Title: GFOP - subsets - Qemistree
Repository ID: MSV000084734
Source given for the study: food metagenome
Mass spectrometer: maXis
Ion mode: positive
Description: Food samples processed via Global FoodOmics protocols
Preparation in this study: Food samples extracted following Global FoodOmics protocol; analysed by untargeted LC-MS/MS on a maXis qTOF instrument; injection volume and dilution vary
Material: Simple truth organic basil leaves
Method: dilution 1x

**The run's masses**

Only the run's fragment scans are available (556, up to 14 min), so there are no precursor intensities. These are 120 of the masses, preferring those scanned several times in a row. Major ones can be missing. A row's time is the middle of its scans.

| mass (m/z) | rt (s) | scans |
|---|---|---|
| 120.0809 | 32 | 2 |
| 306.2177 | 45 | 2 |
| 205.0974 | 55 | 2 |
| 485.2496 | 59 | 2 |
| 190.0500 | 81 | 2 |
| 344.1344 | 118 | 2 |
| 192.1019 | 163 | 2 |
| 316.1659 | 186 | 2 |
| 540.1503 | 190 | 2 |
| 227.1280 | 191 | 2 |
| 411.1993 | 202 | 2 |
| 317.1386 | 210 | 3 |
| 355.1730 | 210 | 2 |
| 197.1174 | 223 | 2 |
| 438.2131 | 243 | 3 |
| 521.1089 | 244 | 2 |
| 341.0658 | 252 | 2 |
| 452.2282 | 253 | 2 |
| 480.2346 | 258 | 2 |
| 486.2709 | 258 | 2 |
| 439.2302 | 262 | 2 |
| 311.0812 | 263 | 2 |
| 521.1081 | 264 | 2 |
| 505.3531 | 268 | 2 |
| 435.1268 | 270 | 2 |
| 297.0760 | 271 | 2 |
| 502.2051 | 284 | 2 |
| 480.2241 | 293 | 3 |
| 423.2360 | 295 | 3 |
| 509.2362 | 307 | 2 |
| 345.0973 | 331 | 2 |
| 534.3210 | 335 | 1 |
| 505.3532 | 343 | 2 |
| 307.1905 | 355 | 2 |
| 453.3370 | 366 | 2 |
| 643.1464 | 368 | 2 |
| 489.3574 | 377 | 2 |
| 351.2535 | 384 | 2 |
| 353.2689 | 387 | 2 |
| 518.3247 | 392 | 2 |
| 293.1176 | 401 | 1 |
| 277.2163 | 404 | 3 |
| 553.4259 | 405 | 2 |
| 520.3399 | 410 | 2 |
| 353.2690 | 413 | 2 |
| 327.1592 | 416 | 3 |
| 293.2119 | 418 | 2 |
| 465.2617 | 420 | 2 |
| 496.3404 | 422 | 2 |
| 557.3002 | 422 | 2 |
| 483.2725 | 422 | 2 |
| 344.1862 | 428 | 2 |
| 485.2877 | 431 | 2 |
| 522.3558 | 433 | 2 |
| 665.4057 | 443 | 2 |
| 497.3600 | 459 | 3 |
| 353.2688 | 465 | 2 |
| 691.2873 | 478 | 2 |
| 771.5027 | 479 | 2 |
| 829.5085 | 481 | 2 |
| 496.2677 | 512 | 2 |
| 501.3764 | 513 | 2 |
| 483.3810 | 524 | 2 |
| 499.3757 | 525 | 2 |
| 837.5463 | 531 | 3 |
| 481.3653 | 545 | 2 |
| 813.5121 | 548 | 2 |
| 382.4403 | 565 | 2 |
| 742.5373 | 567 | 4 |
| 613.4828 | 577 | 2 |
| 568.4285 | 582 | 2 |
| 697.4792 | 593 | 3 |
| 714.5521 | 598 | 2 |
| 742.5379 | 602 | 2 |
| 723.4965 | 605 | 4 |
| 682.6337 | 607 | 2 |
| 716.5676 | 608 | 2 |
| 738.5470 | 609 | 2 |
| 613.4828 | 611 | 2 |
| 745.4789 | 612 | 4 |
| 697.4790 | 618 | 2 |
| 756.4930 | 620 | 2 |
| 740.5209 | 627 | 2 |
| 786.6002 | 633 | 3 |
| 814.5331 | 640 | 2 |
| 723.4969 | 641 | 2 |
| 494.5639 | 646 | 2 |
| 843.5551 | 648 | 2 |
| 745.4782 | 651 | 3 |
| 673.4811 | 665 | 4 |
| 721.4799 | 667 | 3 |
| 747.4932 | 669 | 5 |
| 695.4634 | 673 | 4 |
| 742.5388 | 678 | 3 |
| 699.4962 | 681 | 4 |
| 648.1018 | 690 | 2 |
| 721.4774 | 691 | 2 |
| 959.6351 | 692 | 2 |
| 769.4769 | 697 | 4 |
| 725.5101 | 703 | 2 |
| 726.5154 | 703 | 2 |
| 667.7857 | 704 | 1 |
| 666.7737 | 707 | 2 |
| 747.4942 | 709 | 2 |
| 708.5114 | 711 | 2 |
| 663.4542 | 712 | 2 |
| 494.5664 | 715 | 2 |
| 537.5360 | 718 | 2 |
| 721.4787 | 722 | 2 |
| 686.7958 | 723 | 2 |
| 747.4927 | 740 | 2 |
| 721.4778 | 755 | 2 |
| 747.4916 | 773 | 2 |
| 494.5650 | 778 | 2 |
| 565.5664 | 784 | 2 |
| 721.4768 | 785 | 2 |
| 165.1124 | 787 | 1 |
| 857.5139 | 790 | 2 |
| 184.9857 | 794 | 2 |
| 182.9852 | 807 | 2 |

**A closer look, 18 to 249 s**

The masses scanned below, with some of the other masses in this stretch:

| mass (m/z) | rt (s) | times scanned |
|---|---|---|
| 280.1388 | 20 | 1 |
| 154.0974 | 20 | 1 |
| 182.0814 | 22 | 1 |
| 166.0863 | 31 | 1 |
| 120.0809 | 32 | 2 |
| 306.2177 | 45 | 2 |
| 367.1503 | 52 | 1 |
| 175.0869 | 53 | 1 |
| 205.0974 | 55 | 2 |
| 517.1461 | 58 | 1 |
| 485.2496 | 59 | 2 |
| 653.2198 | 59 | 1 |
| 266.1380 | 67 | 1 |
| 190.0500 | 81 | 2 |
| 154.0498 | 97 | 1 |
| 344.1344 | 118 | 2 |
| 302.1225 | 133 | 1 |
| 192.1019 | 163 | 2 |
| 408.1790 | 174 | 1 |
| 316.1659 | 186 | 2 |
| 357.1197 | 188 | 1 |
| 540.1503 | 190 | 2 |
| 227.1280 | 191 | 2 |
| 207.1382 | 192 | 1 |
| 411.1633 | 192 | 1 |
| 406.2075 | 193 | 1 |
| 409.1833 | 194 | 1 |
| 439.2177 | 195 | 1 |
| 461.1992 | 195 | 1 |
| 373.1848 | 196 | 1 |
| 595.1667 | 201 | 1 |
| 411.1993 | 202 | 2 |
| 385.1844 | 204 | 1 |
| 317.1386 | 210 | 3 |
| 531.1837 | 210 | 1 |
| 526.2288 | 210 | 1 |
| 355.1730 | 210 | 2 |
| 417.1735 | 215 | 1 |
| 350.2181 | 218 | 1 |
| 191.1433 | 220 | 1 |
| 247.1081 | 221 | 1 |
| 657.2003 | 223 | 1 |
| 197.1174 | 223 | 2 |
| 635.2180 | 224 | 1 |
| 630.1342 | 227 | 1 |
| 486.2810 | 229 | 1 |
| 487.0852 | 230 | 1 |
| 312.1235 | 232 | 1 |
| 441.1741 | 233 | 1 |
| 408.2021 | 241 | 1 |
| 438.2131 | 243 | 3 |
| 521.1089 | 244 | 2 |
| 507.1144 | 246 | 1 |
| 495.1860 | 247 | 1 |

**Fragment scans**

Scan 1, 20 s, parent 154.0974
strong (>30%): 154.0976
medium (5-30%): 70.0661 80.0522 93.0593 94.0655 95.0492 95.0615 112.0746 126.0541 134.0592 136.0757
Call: Best ion formula, uncertain: C7H12N3O+. This spectrum alone may not be enough to confirm it.

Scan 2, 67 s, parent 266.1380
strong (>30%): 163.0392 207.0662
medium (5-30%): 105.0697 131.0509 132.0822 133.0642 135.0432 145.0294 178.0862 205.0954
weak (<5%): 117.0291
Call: Tentatively Caffeoylcholine, C[N+](C)(C)CCOC(=O)C=Cc1ccc(O)c(O)c1 (C14H20NO4, [M]+). Likely class: Cinnamic acids and derivatives.
Fragment ions:
  m/z 105.0697 C8H9+
  m/z 133.0642 C9H9O+
  m/z 135.0432 C8H7O2+
  m/z 145.0294 C9H5O2+
  m/z 163.0392 C9H7O3+
  m/z 178.0862 C10H12NO2+ (loss of C4H8O2)
  m/z 207.0662 C11H11O4+ (loss of C3H9N)
Candidates for C14H20NO4 [M]+, with the chance of each:
  Caffeoylcholine, C[N+](C)(C)CCOC(=O)C=Cc1ccc(O)c(O)c1, p=0.67
  something else, p=0.33

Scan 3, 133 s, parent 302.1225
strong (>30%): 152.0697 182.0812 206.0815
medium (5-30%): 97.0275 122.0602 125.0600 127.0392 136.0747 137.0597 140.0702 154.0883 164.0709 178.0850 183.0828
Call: Ion C13H20NO7+, likely [M+H]+ of C13H19NO7; structure open.
Fragment ions:
  m/z 122.0602 C7H8NO+
  m/z 125.0600 C7H9O2+
  m/z 127.0392 C6H7O3+
  m/z 137.0597 C8H9O2+
  m/z 140.0702 C7H10NO2+
  m/z 164.0709 C9H10NO2+
  m/z 182.0812 C9H12NO3+
  m/z 206.0815 C11H12NO3+

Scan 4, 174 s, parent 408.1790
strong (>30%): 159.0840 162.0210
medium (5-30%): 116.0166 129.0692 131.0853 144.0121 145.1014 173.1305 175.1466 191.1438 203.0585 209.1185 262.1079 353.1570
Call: Ion C16H30N3O7S+, likely [M+H]+ of C16H29N3O7S; structure open. A better scan would help confirm this.
Fragment ions:
  m/z 116.0166 C4H6NOS+
  m/z 129.0692 C10H9+
  m/z 131.0853 C10H11+
  m/z 144.0121 C5H6NO2S+
  m/z 145.1014 C11H13+
  m/z 159.0840 C8H15OS+
  m/z 191.1438 C13H19O+
  m/z 203.0585 C11H9NO3+•
  m/z 262.1079 C14H16NO4+
Candidates for C16H29N3O7S [M+H]+, with the chance of each:
  CCCC(CCO)SCC(NC(=O)CCC(N)C(=O)O)C(=O)NCC(=O)O, p=0.29
  something else, p=0.71

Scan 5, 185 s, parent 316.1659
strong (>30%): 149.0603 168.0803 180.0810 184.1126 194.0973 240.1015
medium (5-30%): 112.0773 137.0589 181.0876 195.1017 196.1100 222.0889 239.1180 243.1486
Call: Ion C17H22N3O3+, likely [M+NH4]+ of C17H18N2O3; structure open.
Fragment ions:
  m/z 149.0603 C9H9O2+
  m/z 168.0803 C12H10N+
  m/z 180.0810 C13H10N+
  m/z 184.1126 C13H14N+
  m/z 194.0973 C14H12N+
  m/z 196.1100 C11H16O3+•
  m/z 239.1180 C15H15N2O+ (loss of C2H7NO2)
  m/z 240.1015 C15H14NO2+ (loss of C2H8N2O)
  m/z 243.1486 C15H19N2O+ (loss of C2H3NO2)

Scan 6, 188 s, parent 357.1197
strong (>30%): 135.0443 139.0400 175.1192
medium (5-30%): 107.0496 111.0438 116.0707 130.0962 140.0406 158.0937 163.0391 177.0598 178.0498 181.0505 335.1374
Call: By mass alone: 116.0707 C5H10NO2+, 111.0438 C6H7O2+, 107.0496 C7H7O+.

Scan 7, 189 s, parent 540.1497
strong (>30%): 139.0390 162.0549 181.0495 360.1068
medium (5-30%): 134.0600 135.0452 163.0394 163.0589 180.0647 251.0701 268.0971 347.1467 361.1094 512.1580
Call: Best ion formula, uncertain: C27H26NO11+.
Fragment ions:
  m/z 134.0600 C8H8NO+
  m/z 135.0452 C8H7O2+
  m/z 139.0390 C7H7O3+
  m/z 162.0549 C9H8NO2+
  m/z 163.0394 C9H7O3+
  m/z 180.0647 C9H10NO3+
  m/z 181.0495 C9H9O4+
  m/z 251.0701 C16H11O3+
  m/z 268.0971 C16H14NO3+

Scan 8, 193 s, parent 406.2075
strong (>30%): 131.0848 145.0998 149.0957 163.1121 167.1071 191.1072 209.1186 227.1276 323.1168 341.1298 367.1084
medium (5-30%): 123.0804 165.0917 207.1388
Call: The ion is C18H32NO9+.
Fragment ions:
  m/z 123.0804 C8H11O+
  m/z 131.0848 C10H11+
  m/z 149.0957 C10H13O+
  m/z 163.1121 C11H15O+
  m/z 165.0917 C10H13O2+
  m/z 167.1071 C10H15O2+
  m/z 191.1072 C12H15O2+
  m/z 207.1388 C13H19O2+
  m/z 227.1276 C12H19O4+

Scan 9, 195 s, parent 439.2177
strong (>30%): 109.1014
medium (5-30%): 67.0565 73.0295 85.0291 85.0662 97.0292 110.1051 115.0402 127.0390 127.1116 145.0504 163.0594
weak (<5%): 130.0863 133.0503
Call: Ion C19H35O11+, likely [M+H]+ of C19H34O11; structure open. Likely class: Fatty Acyls.
Fragment ions:
  m/z 73.0295 C3H5O2+
  m/z 85.0291 C4H5O2+
  m/z 97.0292 C5H5O2+
  m/z 109.1014 C8H13+
  m/z 127.0390 C6H7O3+
  m/z 127.1116 C8H15O+
  m/z 145.0504 C6H9O4+
  m/z 163.0594 C6H11O5+

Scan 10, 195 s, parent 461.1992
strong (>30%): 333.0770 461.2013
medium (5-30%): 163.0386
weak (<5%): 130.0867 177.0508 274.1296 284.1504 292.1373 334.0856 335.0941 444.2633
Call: Elutes with scan 9, and together they fit one molecule, C19H34O11, as [M+H]+ there and [M+Na]+ here. The ion is then C19H34NaO11+.

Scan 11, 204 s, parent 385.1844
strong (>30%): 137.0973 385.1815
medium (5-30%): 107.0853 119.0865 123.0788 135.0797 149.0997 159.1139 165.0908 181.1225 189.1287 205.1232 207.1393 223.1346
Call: By mass alone: 107.0853 C8H11+.

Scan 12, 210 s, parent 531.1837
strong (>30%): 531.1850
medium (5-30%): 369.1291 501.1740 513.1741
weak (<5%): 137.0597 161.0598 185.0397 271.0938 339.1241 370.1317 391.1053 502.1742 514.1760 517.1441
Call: [M+Na]+ of C25H32O11; a weak lead is 4,7'-Epoxy-3'-methoxy-4',5,9,9'-lignanetetrol 9'-glucoside, COc1cc(C2Oc3c(O)cc(CCCO)cc3C2COC2OC(CO)C(O)C(O)C2O)ccc1O or something close to it. Likely class: 2-arylbenzofuran flavonoids. This ion alone may not settle the call.
Fragment ions:
  m/z 137.0597 C8H9O2+
  m/z 161.0598 C10H9O2+
  m/z 271.0938 C14H16NaO4+
  m/z 501.1740 C24H30NaO10+ (loss of CH2O)
  m/z 513.1741 C25H30NaO10+ (loss of H2O)
  m/z 531.1850 precursor

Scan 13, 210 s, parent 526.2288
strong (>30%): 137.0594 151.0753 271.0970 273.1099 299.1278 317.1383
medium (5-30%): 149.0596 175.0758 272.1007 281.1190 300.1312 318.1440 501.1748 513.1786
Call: Comes out with scan 12, and the two masses fit one molecule, C25H32O11, as [M+Na]+ there and [M+NH4]+ here. [M+NH4]+ of C25H32O11; a weak lead is 4,7'-Epoxy-3'-methoxy-4',5,9,9'-lignanetetrol 9'-glucoside, COc1cc(C2Oc3c(O)cc(CCCO)cc3C2COC2OC(CO)C(O)C(O)C2O)ccc1O or something close to it. Likely class: 2-arylbenzofuran flavonoids.
Fragment ions:
  m/z 137.0594 C8H9O2+
  m/z 149.0596 C9H9O2+
  m/z 151.0753 C9H11O2+
  m/z 175.0758 C11H11O2+
  m/z 271.0970 C16H15O4+
  m/z 299.1278 C18H19O4+
  m/z 317.1383 C18H21O5+
Candidates for C25H32O11 [M+NH4]+, with the chance of each:
  4,7'-Epoxy-3'-methoxy-4',5,9,9'-lignanetetrol 9'-glucoside, COc1cc(C2Oc3c(O)cc(CCCO)cc3C2COC2OC(CO)C(O)C(O)C2O)ccc1O, p=0.28
  Massonianoside D, COc1cc(C2Oc3c(O)cc(CCCO)cc3C2CO)ccc1OC1OC(CO)C(O)C(O)C1O, p=0.04
  something else, p=0.68

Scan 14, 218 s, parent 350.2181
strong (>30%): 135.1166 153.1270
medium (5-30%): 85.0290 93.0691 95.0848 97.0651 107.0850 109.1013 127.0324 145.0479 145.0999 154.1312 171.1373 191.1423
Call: Ion C16H32NO7+, likely [M+NH4]+ of C16H28O7; structure open.
Fragment ions:
  m/z 85.0290 C4H5O2+
  m/z 93.0691 C7H9+
  m/z 95.0848 C7H11+
  m/z 97.0651 C6H9O+
  m/z 107.0850 C8H11+
  m/z 109.1013 C8H13+
  m/z 135.1166 C10H15+
  m/z 153.1270 C10H17O+
  m/z 171.1373 C10H19O2+
  m/z 191.1423 C13H19O+

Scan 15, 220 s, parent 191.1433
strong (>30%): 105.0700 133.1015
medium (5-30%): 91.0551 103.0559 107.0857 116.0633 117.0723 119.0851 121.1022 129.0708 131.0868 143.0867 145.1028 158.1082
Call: Best ion formula, uncertain: C13H19O+. This spectrum alone may not be enough to confirm it.
Fragment ions:
  m/z 91.0551 C7H7+
  m/z 105.0700 C8H9+ (loss of C5H10O)
  m/z 107.0857 C8H11+ (loss of C5H8O)
  m/z 119.0851 C9H11+ (loss of C4H8O)
  m/z 121.1022 C9H13+ (loss of C4H6O)
  m/z 129.0708 C10H9+
  m/z 133.1015 C10H13+ (loss of C3H6O)
  m/z 158.1082 C12H14+•

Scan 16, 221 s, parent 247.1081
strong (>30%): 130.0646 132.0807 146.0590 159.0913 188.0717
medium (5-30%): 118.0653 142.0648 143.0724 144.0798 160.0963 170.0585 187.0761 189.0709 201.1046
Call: [M+H]+ of C13H14N2O3, probably N-Acetyltryptophan, CC(=O)NC(Cc1c[nH]c2ccccc12)C(=O)O. Likely class: Carboxylic acids and derivatives.
Fragment ions:
  m/z 118.0653 C8H8N+
  m/z 130.0646 C9H8N+ indolylmethyl (quinolinium)
  m/z 132.0807 C9H10N+
  m/z 142.0648 C10H8N+
  m/z 159.0913 C10H11N2+ tryptophan immonium
  m/z 187.0761 C12H11O2+ (loss of CH4N2O)
  m/z 188.0717 C11H10NO2+ (loss of C2H5NO)
Candidates for C13H14N2O3 [M+H]+, with the chance of each:
  N-Acetyltryptophan, CC(=O)NC(Cc1c[nH]c2ccccc12)C(=O)O, p=0.84
  something else, p=0.16

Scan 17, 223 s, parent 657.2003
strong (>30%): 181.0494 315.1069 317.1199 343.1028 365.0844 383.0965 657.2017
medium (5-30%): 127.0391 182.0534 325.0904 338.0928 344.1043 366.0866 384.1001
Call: Ion C27H38NaO17+, likely [M+Na]+ of C27H38O17; structure open.
Fragment ions:
  m/z 127.0391 C6H7O3+
  m/z 181.0494 C9H9O4+
  m/z 315.1069 C14H19O8+
  m/z 325.0904 C13H18NaO8+
  m/z 343.1028 C15H19O9+
  m/z 365.0844 C15H18NaO9+
  m/z 657.2017 precursor

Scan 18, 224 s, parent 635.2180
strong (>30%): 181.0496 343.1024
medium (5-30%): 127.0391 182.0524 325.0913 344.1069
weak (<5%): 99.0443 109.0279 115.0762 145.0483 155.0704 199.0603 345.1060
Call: Appears at about the same time as scan 17, and the two masses fit one molecule, C27H38O17, as [M+Na]+ there and [M+H]+ here. The ion is then C27H39O17+.
Fragment ions:
  m/z 109.0279 C6H5O2+
  m/z 127.0391 C6H7O3+
  m/z 181.0496 C9H9O4+
  m/z 199.0603 C9H11O5+
  m/z 325.0913 C15H17O8+
  m/z 343.1024 C15H19O9+

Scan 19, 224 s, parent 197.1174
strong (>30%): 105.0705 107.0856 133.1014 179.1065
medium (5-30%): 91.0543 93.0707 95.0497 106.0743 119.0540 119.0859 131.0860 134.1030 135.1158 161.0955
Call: Loliolide, C11H16O3, [M+H]+, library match (level 2). SMILES CC1(C)CC(O)CC2(C)OC(=O)C=C12. Belongs to Benzofurans.
Fragment ions:
  m/z 91.0543 C7H7+
  m/z 93.0707 C7H9+
  m/z 95.0497 C6H7O+
  m/z 105.0705 C8H9+ (loss of C3H8O3)
  m/z 107.0856 C8H11+ (loss of C3H6O3)
  m/z 119.0859 C9H11+ (loss of C2H6O3)
  m/z 131.0860 C10H11+
  m/z 133.1014 C10H13+ (loss of CH2O2 + H2O)
  m/z 161.0955 C11H13O+ (loss of 2 H2O)
  m/z 179.1065 C11H15O2+ (loss of H2O)

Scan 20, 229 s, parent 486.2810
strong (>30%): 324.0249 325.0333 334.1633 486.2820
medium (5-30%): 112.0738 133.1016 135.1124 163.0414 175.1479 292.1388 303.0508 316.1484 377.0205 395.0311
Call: By mass alone: 133.1016 C10H13+.

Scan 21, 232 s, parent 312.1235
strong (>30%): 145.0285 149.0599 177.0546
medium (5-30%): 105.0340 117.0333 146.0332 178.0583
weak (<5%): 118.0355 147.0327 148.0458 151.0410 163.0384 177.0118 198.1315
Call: The ion is C18H18NO4+.
Fragment ions:
  m/z 105.0340 C7H5O+
  m/z 117.0333 C8H5O+
  m/z 145.0285 C9H5O2+
  m/z 149.0599 C9H9O2+
  m/z 177.0546 C10H9O3+

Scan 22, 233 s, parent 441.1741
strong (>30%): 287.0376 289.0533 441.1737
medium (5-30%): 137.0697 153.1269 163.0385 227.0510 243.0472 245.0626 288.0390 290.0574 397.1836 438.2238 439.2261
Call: Ion C19H30NaO10+, likely [M+Na]+ of C19H30O10; structure open.
Fragment ions:
  m/z 153.1269 C10H17O+
  m/z 163.0385 C9H7O3+
  m/z 243.0472 C8H12NaO7+
  m/z 245.0626 C8H14NaO7+
  m/z 287.0376 C9H12NaO9+
  m/z 289.0533 C9H14NaO9+
  m/z 397.1836 C18H30NaO8+ (loss of CO2)
  m/z 441.1737 precursor

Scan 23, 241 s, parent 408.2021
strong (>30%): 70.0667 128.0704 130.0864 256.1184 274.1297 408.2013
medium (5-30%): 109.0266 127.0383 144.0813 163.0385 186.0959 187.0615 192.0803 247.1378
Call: By mass alone: 144.0813 C10H10N+, 130.0864 C6H12NO2+, 128.0704 C6H10NO2+.

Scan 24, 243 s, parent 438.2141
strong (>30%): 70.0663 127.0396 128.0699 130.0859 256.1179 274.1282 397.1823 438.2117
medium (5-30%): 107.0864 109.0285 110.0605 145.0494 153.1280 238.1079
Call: Best ion formula, uncertain: C22H32NO8+.
Fragment ions:
  m/z 107.0864 C8H11+
  m/z 109.0285 C6H5O2+
  m/z 110.0605 C6H8NO+
  m/z 127.0396 C6H7O3+
  m/z 128.0699 C6H10NO2+
  m/z 130.0859 C6H12NO2+
  m/z 145.0494 C6H9O4+
  m/z 153.1280 C10H17O+
  m/z 238.1079 C12H16NO4+
  m/z 256.1179 C12H18NO5+
  m/z 274.1282 C12H20NO6+
  m/z 438.2117 precursor

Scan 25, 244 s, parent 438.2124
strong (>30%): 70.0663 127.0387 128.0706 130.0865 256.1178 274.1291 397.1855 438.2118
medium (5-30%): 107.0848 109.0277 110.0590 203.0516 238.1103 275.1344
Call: Best ion formula, uncertain: C22H32NO8+.
Fragment ions:
  m/z 107.0848 C8H11+
  m/z 109.0277 C6H5O2+
  m/z 127.0387 C6H7O3+
  m/z 128.0706 C6H10NO2+
  m/z 130.0865 C6H12NO2+
  m/z 256.1178 C12H18NO5+
  m/z 274.1291 C12H20NO6+
  m/z 397.1855 C20H29O8+ (loss of C2H3N)
  m/z 438.2118 precursor

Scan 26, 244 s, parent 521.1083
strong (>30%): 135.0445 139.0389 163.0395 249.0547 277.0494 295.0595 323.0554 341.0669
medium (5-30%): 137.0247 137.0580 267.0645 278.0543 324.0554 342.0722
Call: Ion C27H21O11+, likely [M+H]+ of C27H20O11; structure open.
Fragment ions:
  m/z 135.0445 C8H7O2+
  m/z 139.0389 C7H7O3+
  m/z 163.0395 C9H7O3+
  m/z 249.0547 C16H9O3+
  m/z 267.0645 C16H11O4+
  m/z 277.0494 C17H9O4+
  m/z 295.0595 C17H11O5+
  m/z 323.0554 C18H11O6+
  m/z 341.0669 C18H13O7+
Candidates for C27H22O12 [M+H-H2O]+, with the chance of each:
  Lithospermic acid, O=C(C=Cc1ccc(O)c2c1C(C(=O)O)C(c1ccc(O)c(O)c1)O2)OC(Cc1ccc(O)c(O)c1)C(=O)O, p=0.09
  O=C(O)C=Cc1ccc(O)c2c1C(C(=O)OC(Cc1ccc(O)c(O)c1)C(=O)O)C(c1ccc(O)c(O)c1)O2, p=0.08
  something else, p=0.83

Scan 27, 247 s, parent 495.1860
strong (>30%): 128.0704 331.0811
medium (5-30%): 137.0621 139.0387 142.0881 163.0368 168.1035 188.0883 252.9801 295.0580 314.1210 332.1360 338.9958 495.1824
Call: By mass alone: 139.0387 C7H7O3+, 128.0704 C6H10NO2+.

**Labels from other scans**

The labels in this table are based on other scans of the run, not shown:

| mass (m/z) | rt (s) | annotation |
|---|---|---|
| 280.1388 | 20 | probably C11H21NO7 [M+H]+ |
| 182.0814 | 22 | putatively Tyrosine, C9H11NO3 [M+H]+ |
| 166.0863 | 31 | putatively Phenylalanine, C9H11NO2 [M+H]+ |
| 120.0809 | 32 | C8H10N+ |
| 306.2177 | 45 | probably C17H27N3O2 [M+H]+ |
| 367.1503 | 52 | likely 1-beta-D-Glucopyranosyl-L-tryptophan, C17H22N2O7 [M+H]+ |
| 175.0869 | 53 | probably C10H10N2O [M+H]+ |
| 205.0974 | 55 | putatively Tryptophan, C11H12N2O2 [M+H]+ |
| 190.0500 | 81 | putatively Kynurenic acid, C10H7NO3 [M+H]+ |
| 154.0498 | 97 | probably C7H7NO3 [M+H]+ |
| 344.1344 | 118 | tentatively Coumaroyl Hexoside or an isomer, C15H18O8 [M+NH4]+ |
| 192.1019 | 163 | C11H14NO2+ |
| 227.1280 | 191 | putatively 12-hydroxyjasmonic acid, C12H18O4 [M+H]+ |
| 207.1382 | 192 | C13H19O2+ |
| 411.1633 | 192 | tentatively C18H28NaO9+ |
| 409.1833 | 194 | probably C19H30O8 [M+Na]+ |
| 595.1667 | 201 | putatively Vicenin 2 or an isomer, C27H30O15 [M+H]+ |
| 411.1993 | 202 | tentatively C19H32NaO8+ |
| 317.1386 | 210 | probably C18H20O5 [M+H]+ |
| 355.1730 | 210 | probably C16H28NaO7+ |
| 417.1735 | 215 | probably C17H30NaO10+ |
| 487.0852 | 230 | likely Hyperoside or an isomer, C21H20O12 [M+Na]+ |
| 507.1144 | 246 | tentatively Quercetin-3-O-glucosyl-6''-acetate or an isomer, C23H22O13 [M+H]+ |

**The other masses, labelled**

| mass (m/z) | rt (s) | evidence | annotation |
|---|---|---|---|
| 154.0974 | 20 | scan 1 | tentatively C7H12N3O+ |
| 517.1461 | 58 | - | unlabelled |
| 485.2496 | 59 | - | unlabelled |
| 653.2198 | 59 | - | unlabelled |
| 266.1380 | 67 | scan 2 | tentatively Caffeoylcholine, C14H20NO4 [M]+ |
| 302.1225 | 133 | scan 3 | probably C13H19NO7 [M+H]+ |
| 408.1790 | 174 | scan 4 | probably C16H29N3O7S [M+H]+ |
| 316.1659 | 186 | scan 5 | probably C17H18N2O3 [M+NH4]+ |
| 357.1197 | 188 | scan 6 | unlabelled |
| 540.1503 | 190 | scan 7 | tentatively C27H26NO11+ |
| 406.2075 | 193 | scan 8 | C18H32NO9+ |
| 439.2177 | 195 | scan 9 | probably C19H34O11 [M+H]+ |
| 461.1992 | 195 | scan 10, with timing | probably [M+Na]+ of the molecule that gives 439.2177 (C19H34O11) |
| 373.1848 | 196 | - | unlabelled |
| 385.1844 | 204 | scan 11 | unlabelled |
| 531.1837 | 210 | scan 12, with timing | probably [M+Na]+ of the molecule that gives 526.2288 (C25H32O11) |
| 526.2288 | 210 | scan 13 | tentatively 4,7'-Epoxy-3'-methoxy-4',5,9,9'-lignanetetrol 9'-glucoside or an isomer, C25H32O11 [M+NH4]+ |
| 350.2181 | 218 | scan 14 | probably C16H28O7 [M+NH4]+ |
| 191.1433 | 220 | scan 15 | tentatively C13H19O+ |
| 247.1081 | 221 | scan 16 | likely N-Acetyltryptophan, C13H14N2O3 [M+H]+ |
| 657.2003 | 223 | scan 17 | probably C27H38O17 [M+Na]+ |
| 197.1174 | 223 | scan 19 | putatively Loliolide, C11H16O3 [M+H]+ |
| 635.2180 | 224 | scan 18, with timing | probably [M+H]+ of the molecule that gives 657.2003 (C27H38O17) |
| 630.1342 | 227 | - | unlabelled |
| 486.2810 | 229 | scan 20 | unlabelled |
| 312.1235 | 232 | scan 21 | C18H18NO4+ |
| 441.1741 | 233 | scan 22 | probably C19H30O10 [M+Na]+ |
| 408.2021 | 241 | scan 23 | unlabelled |
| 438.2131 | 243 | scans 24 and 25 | tentatively C22H32NO8+ |
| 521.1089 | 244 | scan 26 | probably C27H20O11 [M+H]+ |
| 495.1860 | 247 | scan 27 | unlabelled |

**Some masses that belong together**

- At 195 s, 2 masses probably come from one molecule, C19H34O11: 439.2177 [M+H]+ and 461.1992 [M+Na]+.
- At 210 s, 2 masses probably come from one molecule, tentatively 4,7'-Epoxy-3'-methoxy-4',5,9,9'-lignanetetrol 9'-glucoside or an isomer (C25H32O11): 526.2288 [M+NH4]+ and 531.1837 [M+Na]+.
- At 223 s, 2 masses probably come from one molecule, C27H38O17: 657.2003 [M+Na]+ and 635.2180 [M+H]+.